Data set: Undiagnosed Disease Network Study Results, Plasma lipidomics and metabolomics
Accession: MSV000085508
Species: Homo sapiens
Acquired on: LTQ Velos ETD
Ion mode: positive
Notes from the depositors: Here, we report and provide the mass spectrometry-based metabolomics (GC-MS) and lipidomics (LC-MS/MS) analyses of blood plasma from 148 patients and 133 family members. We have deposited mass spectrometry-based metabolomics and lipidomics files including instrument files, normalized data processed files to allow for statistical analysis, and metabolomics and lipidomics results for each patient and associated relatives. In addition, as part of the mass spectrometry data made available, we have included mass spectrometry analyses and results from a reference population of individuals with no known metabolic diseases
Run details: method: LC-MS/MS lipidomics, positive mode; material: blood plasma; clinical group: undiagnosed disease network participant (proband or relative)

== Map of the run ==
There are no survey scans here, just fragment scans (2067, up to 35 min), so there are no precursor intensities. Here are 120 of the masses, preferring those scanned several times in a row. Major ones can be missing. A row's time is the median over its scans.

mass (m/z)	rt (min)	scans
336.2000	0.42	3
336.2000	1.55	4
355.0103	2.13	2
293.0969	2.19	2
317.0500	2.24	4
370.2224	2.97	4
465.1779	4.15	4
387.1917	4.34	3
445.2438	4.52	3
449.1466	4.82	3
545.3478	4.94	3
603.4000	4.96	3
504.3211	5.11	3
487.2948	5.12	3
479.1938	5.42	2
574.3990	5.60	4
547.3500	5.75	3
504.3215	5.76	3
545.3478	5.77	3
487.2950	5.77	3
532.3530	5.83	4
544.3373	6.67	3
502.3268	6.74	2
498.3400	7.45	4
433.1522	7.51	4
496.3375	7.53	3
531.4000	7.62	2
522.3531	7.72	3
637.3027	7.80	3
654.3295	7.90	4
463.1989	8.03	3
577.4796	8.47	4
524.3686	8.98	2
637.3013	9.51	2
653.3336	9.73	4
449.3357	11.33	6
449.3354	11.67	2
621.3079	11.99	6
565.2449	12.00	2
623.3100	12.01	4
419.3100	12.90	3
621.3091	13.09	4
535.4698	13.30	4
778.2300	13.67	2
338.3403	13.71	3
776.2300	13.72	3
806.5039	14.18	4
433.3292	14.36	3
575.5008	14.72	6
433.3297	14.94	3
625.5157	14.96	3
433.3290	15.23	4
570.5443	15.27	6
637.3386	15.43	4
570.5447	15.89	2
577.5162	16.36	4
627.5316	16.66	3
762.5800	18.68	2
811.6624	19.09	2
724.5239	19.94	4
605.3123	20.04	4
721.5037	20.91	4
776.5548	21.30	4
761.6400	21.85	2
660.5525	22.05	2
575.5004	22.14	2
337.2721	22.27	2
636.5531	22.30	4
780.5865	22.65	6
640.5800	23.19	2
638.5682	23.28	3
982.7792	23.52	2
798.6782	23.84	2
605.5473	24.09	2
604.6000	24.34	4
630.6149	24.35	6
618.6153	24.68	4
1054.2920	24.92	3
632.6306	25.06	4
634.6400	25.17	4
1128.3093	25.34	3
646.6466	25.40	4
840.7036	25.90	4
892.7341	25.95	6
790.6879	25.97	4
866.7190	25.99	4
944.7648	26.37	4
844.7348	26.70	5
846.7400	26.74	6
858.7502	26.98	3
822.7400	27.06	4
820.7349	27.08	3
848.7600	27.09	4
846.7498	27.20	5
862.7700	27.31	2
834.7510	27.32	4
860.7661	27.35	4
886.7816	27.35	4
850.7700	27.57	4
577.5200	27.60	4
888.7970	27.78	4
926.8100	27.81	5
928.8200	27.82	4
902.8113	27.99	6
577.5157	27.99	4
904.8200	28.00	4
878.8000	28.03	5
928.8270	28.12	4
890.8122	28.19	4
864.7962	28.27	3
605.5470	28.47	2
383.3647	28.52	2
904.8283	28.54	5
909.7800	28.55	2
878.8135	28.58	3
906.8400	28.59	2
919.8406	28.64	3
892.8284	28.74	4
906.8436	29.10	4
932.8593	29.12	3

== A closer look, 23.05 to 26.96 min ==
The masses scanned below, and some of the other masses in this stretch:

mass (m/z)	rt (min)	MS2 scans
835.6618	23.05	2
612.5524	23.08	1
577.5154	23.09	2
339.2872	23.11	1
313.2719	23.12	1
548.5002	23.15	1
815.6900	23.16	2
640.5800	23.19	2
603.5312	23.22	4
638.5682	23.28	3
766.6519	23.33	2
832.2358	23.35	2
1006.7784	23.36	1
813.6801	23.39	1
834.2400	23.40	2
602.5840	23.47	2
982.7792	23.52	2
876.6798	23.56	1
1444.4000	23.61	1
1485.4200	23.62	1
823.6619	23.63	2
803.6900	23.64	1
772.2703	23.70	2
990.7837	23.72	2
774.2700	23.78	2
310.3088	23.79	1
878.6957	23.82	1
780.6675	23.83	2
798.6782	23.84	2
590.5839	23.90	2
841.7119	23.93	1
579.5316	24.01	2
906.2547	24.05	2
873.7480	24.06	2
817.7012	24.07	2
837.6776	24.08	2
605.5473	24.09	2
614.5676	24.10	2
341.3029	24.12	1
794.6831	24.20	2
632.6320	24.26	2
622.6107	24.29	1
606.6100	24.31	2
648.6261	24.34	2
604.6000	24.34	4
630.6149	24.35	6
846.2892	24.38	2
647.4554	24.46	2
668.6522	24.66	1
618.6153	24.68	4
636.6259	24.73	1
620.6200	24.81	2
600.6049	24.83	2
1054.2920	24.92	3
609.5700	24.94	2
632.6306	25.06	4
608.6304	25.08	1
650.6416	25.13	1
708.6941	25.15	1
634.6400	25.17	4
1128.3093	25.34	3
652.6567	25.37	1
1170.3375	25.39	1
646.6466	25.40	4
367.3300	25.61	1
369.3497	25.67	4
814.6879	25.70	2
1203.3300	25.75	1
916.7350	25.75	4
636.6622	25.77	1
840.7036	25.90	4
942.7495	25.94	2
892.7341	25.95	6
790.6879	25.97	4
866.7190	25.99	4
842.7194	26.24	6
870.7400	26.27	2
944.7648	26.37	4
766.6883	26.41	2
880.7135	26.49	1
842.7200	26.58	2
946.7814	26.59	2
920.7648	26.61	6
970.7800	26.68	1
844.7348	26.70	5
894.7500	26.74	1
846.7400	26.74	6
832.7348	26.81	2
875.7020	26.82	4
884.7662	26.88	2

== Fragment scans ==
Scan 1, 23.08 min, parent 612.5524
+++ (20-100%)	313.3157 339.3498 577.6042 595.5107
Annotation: Composition C37H74NO5+; not identified further. This scan alone may not settle the call. Much of the strong signal is not assigned to this ion.

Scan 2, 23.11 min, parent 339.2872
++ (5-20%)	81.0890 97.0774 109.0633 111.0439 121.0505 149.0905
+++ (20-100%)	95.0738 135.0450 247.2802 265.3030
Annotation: Composition C21H39O3+; not identified further. This scan alone may not settle the call. Much of the strong signal is not assigned to this ion.

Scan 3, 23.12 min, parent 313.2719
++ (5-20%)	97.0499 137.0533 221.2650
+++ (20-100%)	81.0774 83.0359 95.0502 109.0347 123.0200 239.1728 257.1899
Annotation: Ion formula probably C19H37O3+. This scan alone may not settle the call. Much of the strong signal is not assigned to this ion.

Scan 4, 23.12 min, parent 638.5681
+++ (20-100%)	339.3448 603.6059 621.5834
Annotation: Likely inorganic or metal-containing ion.

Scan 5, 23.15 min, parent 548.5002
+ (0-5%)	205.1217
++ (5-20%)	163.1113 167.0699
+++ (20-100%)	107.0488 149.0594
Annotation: Likely Irganox 1076, CCCCCCCCCCCCCCCCCCOC(=O)CCc1cc(C(C)(C)C)c(O)c(C(C)(C)C)c1 or a close isomer (C35H62O3, [M+NH4]+).
Peaks: 107.0488: C7H7O+ | 149.0594: C9H9O2+ | 163.1113: C11H15O+ | 167.0699: C9H11O3+ | 205.1217: C13H17O2+

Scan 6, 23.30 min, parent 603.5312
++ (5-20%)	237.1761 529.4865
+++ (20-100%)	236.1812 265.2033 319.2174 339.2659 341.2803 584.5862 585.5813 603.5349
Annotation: Composition C39H71O4+; not identified further. This scan alone may not settle the call. Much of the strong signal is not assigned to this ion.

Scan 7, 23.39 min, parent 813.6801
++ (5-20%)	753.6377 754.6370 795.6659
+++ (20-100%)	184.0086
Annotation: Ion formula probably C47H94N2O6P+. This scan alone may not settle the call.

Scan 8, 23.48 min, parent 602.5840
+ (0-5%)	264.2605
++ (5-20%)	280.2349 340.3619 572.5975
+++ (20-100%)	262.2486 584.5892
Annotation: Ion formula probably C40H76NO2+. Much of the strong signal is not assigned to this ion.

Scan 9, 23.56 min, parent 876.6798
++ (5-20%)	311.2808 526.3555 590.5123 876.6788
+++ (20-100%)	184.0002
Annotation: A weak lead: PC O-44:6, C52H94NO7P, [M+H]+. This scan alone may not settle the call.
Peaks: 184.0002: C3H7NO6P+ | 590.5123: C37H68NO4+ | 876.6788: C52H95NO7P+ precursor

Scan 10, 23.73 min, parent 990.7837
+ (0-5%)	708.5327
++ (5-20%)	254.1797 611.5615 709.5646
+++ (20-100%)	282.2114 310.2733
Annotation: Ion formula probably C59H109NO8P+. This scan alone may not settle the call.

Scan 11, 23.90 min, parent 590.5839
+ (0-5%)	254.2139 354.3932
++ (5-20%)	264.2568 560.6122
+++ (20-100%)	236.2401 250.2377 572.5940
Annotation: Ion formula probably C39H76NO2+. Much of the strong signal is not assigned to this ion.

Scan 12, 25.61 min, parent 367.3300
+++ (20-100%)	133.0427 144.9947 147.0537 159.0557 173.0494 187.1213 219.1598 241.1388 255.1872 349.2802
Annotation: Ion formula probably C22H43N2O2+. Much of the strong signal is not assigned to this ion.

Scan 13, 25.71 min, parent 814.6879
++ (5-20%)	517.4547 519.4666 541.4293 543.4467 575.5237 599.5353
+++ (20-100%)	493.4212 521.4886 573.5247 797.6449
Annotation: Ion formula probably C51H92NO6+. This scan alone may not settle the call.

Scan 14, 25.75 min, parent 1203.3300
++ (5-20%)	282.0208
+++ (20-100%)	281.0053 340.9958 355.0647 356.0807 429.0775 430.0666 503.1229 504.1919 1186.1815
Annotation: Likely siloxane background ion. This scan alone may not settle the call.

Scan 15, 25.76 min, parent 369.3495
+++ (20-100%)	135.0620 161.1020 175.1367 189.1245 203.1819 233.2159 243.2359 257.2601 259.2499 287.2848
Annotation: Composition C27H45+; not identified further. This scan alone may not settle the call. Much of the strong signal is not assigned to this ion.

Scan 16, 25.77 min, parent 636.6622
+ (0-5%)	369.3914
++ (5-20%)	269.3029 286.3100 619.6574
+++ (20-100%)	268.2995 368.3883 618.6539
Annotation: [M+H]+ of C42H85NO2; a weak lead is N-[(2S,3R)-3-hydroxyoctadecan-2-yl]tetracosanamide, CCCCCCCCCCCCCCCCCCCCCCCC(=O)NC(C)C(O)CCCCCCCCCCCCCCC or something close to it.
Peaks: 268.2995: C18H38N+ | 286.3100: C18H40NO+ | 368.3883: C24H50NO+ | 618.6539: C42H84NO+ loss of H2O

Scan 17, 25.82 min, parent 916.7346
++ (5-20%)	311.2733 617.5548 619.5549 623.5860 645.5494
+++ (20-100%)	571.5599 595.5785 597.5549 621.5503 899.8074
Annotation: Ion formula probably C59H98NO6+.

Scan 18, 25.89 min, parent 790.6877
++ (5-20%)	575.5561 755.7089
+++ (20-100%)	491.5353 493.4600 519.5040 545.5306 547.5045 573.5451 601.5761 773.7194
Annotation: Ion formula probably C49H92NO6+.

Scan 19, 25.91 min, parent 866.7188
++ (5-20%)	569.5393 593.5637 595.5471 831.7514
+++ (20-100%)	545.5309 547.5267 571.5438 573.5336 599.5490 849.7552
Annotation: Ion formula probably C55H96NO6+.

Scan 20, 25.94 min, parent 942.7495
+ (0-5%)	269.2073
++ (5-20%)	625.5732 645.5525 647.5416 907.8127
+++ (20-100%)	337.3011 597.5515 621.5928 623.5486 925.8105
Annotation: Ion formula probably C61H100NO6+.

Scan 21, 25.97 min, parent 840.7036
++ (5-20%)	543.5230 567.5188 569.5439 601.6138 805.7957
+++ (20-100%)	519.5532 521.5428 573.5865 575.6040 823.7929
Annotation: Ion formula probably C53H94NO6+.

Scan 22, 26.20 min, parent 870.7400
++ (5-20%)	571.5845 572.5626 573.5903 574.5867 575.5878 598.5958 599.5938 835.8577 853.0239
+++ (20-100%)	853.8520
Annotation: Composition C55H98NO6+; not identified further. What was isolated is the M+2 isotope of that ion.

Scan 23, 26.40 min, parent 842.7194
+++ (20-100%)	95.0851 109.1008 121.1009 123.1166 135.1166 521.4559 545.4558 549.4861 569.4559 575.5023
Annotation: Level 3: TG 50:5 | C53H92O6 | [M+NH4]+.
Peaks: 95.0851: C7H11+ | 109.1008: C8H13+ | 121.1009: C9H13+ | 123.1166: C9H15+ | 135.1166: C10H15+ | 521.4559: C33H61O4+ | 545.4558: C35H61O4+ | 549.4861: C35H65O4+ | 569.4559: C37H61O4+ | 575.5023: C37H67O4+

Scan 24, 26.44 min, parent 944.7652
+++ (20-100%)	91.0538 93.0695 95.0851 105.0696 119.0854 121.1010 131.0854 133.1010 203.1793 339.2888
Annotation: Likely formula C61H98O6 ([M+NH4]+, ion C61H102NO6+).
Peaks: 91.0538: C7H7+ | 93.0695: C7H9+ | 95.0851: C7H11+ | 105.0696: C8H9+ | 119.0854: C9H11+ | 121.1010: C9H13+ | 131.0854: C10H11+ | 133.1010: C10H13+ | 203.1793: C15H23+ | 339.2888: C21H39O3+

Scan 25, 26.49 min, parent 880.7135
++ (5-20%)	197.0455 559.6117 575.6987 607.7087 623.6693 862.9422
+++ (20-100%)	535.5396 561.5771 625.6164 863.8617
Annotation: Ion formula probably C52H99NO7P+. This scan alone may not settle the call.

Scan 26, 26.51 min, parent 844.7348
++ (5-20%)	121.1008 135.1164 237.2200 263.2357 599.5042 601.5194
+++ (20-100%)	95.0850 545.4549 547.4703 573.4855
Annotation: triacylglycerol; TG 50:4; C53H94O6; [M+NH4]+.
Peaks: 95.0850: C7H11+ | 121.1008: C9H13+ | 135.1164: C10H15+ | 237.2200: C16H29O+ | 263.2357: C18H31O+ | 545.4549: C35H61O4+ | 547.4703: C35H63O4+ | 573.4855: C37H65O4+

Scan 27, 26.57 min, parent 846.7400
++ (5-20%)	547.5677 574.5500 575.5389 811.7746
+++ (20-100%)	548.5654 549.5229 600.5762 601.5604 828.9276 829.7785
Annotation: Ion formula probably C53H98NO6+. What was isolated is the M+2 isotope of that ion.

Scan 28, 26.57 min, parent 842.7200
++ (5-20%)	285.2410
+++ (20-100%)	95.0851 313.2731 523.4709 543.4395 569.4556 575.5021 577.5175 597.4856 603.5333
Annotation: Lipid: TG 50:5 (C53H92O6, [M+NH4]+). Sum composition; the individual chains are not resolved.
Peaks: 95.0851: C7H11+ | 285.2410: C17H33O3+ | 313.2731: C19H37O3+ | 523.4709: C33H63O4+ | 543.4395: C35H59O4+ | 569.4556: C37H61O4+ | 575.5021: C37H67O4+ | 577.5175: C37H69O4+ | 597.4856: C39H65O4+ | 603.5333: C39H71O4+

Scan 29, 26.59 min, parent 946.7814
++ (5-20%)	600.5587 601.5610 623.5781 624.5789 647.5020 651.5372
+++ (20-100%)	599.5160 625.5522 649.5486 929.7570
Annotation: Likely formula C61H100O6 ([M+NH4]+, ion C61H104NO6+).
Peaks: 599.5160: C43H67O+ | 625.5522: C42H73O3+ | 647.5020: C43H67O4+ | 929.7570: C61H101O6+ loss of NH3

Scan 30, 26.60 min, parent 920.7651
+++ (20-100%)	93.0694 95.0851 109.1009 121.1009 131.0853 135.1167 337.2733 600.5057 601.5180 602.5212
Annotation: [M+NH4]+ of TG 56:8, C59H98O6 (rule-based lipid annotation).
Peaks: 93.0694: C7H9+ | 95.0851: C7H11+ | 109.1009: C8H13+ | 121.1009: C9H13+ | 131.0853: C10H11+ | 135.1167: C10H15+ | 337.2733: C21H37O3+ | 601.5180: C39H69O4+

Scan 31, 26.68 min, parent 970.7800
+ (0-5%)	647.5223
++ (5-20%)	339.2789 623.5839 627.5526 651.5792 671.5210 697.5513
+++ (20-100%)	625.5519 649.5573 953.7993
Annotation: Ion formula probably C63H104NO6+.
Peaks: 625.5519: C42H73O3+ | 627.5526: C38H75O6+ | 647.5223: C40H71O6+ | 649.5573: C47H71N+• | 671.5210: C42H71O6+ | 697.5513: C48H73O3+

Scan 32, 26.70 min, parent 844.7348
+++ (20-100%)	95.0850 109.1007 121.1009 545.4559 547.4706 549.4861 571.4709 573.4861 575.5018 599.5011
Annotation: triacylglycerol; TG 50:4; C53H94O6; [M+NH4]+. Sum composition; the individual chains are not resolved.
Peaks: 95.0850: C7H11+ | 109.1007: C8H13+ | 121.1009: C9H13+ | 545.4559: C35H61O4+ | 547.4706: C35H63O4+ | 549.4861: C35H65O4+ | 571.4709: C37H63O4+ | 573.4861: C37H65O4+ | 575.5018: C37H67O4+ | 599.5011: C39H67O4+

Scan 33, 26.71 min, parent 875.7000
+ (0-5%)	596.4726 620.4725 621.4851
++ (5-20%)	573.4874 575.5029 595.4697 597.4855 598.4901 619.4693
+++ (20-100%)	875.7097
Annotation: Not annotated.

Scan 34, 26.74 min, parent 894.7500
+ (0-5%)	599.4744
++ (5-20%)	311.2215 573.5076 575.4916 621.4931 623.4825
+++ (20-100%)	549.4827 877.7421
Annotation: Composition C57H100NO6+; not identified further.

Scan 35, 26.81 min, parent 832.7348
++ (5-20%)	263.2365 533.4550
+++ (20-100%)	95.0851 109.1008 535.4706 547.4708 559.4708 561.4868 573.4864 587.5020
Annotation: triacylglycerol; TG 49:3; C52H94O6; [M+NH4]+.
Peaks: 95.0851: C7H11+ | 109.1008: C8H13+ | 263.2365: C18H31O+ | 533.4550: C34H61O4+ | 535.4706: C34H63O4+ | 547.4708: C35H63O4+ | 559.4708: C36H63O4+ | 561.4868: C36H65O4+ | 573.4864: C37H65O4+ | 587.5020: C38H67O4+

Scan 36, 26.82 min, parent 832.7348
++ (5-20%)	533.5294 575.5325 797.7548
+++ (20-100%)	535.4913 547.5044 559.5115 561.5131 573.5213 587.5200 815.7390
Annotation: Ion formula probably C52H98NO6+.

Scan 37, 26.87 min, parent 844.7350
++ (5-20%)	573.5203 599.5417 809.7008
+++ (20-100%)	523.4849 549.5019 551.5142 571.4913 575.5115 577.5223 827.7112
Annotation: Composition C53H98NO6+; not identified further.
Peaks: 523.4849: C37H63O+ | 571.4913: C34H67O6+ | 809.7008: C53H93O5+ loss of H2O + NH3 | 827.7112: C53H95O6+ loss of NH3

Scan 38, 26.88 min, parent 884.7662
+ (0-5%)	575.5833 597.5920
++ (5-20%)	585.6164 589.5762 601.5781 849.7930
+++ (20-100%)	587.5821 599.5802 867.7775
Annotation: Ion formula probably C56H102NO6+.

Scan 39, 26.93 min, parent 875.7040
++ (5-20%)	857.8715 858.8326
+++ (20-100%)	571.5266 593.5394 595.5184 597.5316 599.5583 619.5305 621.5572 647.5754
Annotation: Composition C55H96NaO6+; not identified further. This scan alone may not settle the call.
Peaks: 571.5266: C35H71O5+ | 599.5583: C37H75O5+ | 647.5754: C45H75O2+

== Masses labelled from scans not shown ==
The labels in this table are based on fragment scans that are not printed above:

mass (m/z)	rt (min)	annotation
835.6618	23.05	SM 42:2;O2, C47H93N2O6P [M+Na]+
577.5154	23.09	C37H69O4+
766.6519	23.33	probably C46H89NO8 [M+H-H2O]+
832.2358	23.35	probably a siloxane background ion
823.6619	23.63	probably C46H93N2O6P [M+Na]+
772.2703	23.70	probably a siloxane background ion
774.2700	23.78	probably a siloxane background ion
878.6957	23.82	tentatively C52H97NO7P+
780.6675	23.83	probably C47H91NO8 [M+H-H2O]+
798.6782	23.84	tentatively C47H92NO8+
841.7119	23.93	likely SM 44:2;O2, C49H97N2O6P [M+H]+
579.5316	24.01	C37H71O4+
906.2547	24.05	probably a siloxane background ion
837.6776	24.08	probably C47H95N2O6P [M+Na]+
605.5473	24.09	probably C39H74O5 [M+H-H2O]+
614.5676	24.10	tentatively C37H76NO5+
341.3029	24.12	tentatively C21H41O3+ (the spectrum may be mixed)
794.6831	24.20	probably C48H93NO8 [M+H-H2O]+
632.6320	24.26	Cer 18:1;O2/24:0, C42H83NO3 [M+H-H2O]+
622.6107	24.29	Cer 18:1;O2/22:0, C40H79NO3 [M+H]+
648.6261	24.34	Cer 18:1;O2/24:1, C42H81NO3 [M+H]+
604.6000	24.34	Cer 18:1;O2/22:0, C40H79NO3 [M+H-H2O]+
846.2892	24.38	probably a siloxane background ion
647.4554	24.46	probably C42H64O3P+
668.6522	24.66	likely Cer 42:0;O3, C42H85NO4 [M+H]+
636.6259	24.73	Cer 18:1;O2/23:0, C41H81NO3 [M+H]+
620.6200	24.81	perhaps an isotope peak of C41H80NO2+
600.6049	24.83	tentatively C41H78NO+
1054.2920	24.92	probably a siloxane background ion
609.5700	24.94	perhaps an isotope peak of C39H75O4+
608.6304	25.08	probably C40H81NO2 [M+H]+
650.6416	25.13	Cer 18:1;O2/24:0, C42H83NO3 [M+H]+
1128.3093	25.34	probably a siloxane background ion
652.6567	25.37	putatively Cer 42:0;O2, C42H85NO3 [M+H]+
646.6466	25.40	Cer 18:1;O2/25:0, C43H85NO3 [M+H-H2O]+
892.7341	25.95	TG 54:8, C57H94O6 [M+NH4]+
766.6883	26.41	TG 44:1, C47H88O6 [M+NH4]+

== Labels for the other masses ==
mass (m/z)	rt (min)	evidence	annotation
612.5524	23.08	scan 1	probably C37H74NO5+ (the spectrum may be mixed)
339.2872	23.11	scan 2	probably C21H39O3+ (the spectrum may be mixed)
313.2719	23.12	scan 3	tentatively C19H37O3+ (the spectrum may be mixed)
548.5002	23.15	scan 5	likely Irganox 1076 or an isomer, C35H62O3 [M+NH4]+, usually a lab contaminant
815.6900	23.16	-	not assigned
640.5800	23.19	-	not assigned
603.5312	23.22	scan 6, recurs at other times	probably C39H71O4+ (the spectrum may be mixed) (perhaps background, or a peak's tail)
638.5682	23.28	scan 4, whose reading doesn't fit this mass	not assigned
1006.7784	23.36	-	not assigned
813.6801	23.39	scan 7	tentatively C47H94N2O6P+
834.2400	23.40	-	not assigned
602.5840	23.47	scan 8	tentatively C40H76NO2+ (the spectrum may be mixed)
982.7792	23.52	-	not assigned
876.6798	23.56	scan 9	tentatively PC O-44:6, C52H94NO7P [M+H]+
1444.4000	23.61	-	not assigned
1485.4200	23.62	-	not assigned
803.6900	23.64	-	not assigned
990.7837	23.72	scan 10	tentatively C59H109NO8P+
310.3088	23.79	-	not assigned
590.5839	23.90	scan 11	tentatively C39H76NO2+ (the spectrum may be mixed)
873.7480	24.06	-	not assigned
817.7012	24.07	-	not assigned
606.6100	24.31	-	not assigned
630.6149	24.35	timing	probably [M+H-H2O]+ of the molecule that gives 648.6261 (Cer 18:1;O2/24:1)
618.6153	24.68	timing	probably [M+H-H2O]+ of the molecule that gives 636.6259 (Cer 18:1;O2/23:0)
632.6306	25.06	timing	probably [M+H-H2O]+ of the molecule that gives 650.6416 (Cer 18:1;O2/24:0)
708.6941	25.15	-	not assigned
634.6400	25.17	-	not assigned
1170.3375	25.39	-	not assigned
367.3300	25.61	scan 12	tentatively C22H43N2O2+ (the spectrum may be mixed)
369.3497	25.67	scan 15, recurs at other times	probably C27H45+ (the spectrum may be mixed) (perhaps background, or a peak's tail)
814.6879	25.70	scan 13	tentatively C51H92NO6+
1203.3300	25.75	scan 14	probably a siloxane background ion
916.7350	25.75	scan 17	tentatively C59H98NO6+
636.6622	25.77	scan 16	tentatively N-[(2S,3R)-3-hydroxyoctadecan-2-yl]tetracosanamide or an isomer, C42H85NO2 [M+H]+
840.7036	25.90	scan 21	tentatively C53H94NO6+
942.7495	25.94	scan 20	tentatively C61H100NO6+
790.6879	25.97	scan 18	tentatively C49H92NO6+
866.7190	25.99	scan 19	tentatively C55H96NO6+
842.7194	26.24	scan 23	TG 50:5, C53H92O6 [M+NH4]+
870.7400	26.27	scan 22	perhaps an isotope peak of C55H98NO6+
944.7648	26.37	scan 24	probably C61H98O6 [M+NH4]+
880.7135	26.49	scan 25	tentatively C52H99NO7P+
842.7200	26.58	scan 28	TG 50:5, C53H92O6 [M+NH4]+
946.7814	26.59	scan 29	probably C61H100O6 [M+NH4]+
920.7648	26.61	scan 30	TG 56:8, C59H98O6 [M+NH4]+
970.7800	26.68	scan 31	tentatively C63H104NO6+
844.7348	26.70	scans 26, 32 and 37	TG 50:4, C53H94O6 [M+NH4]+
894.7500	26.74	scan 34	probably C57H100NO6+
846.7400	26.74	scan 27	perhaps an isotope peak of C53H98NO6+
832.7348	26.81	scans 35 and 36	TG 49:3, C52H94O6 [M+NH4]+
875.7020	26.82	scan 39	probably C55H96NaO6+
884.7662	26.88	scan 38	tentatively C56H102NO6+

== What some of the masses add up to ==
- At 24.34 min, 2 masses probably come from one molecule, Cer 18:1;O2/24:1 (C42H81NO3): 648.6261 [M+H]+ and 630.6149 [M+H-H2O]+.
- At 24.73 min, 2 masses probably come from one molecule, Cer 18:1;O2/23:0 (C41H81NO3): 636.6259 [M+H]+ and 618.6153 [M+H-H2O]+.
- At 25.13 min, 2 masses probably come from one molecule, Cer 18:1;O2/24:0 (C42H83NO3): 650.6416 [M+H]+ and 632.6306 [M+H-H2O]+.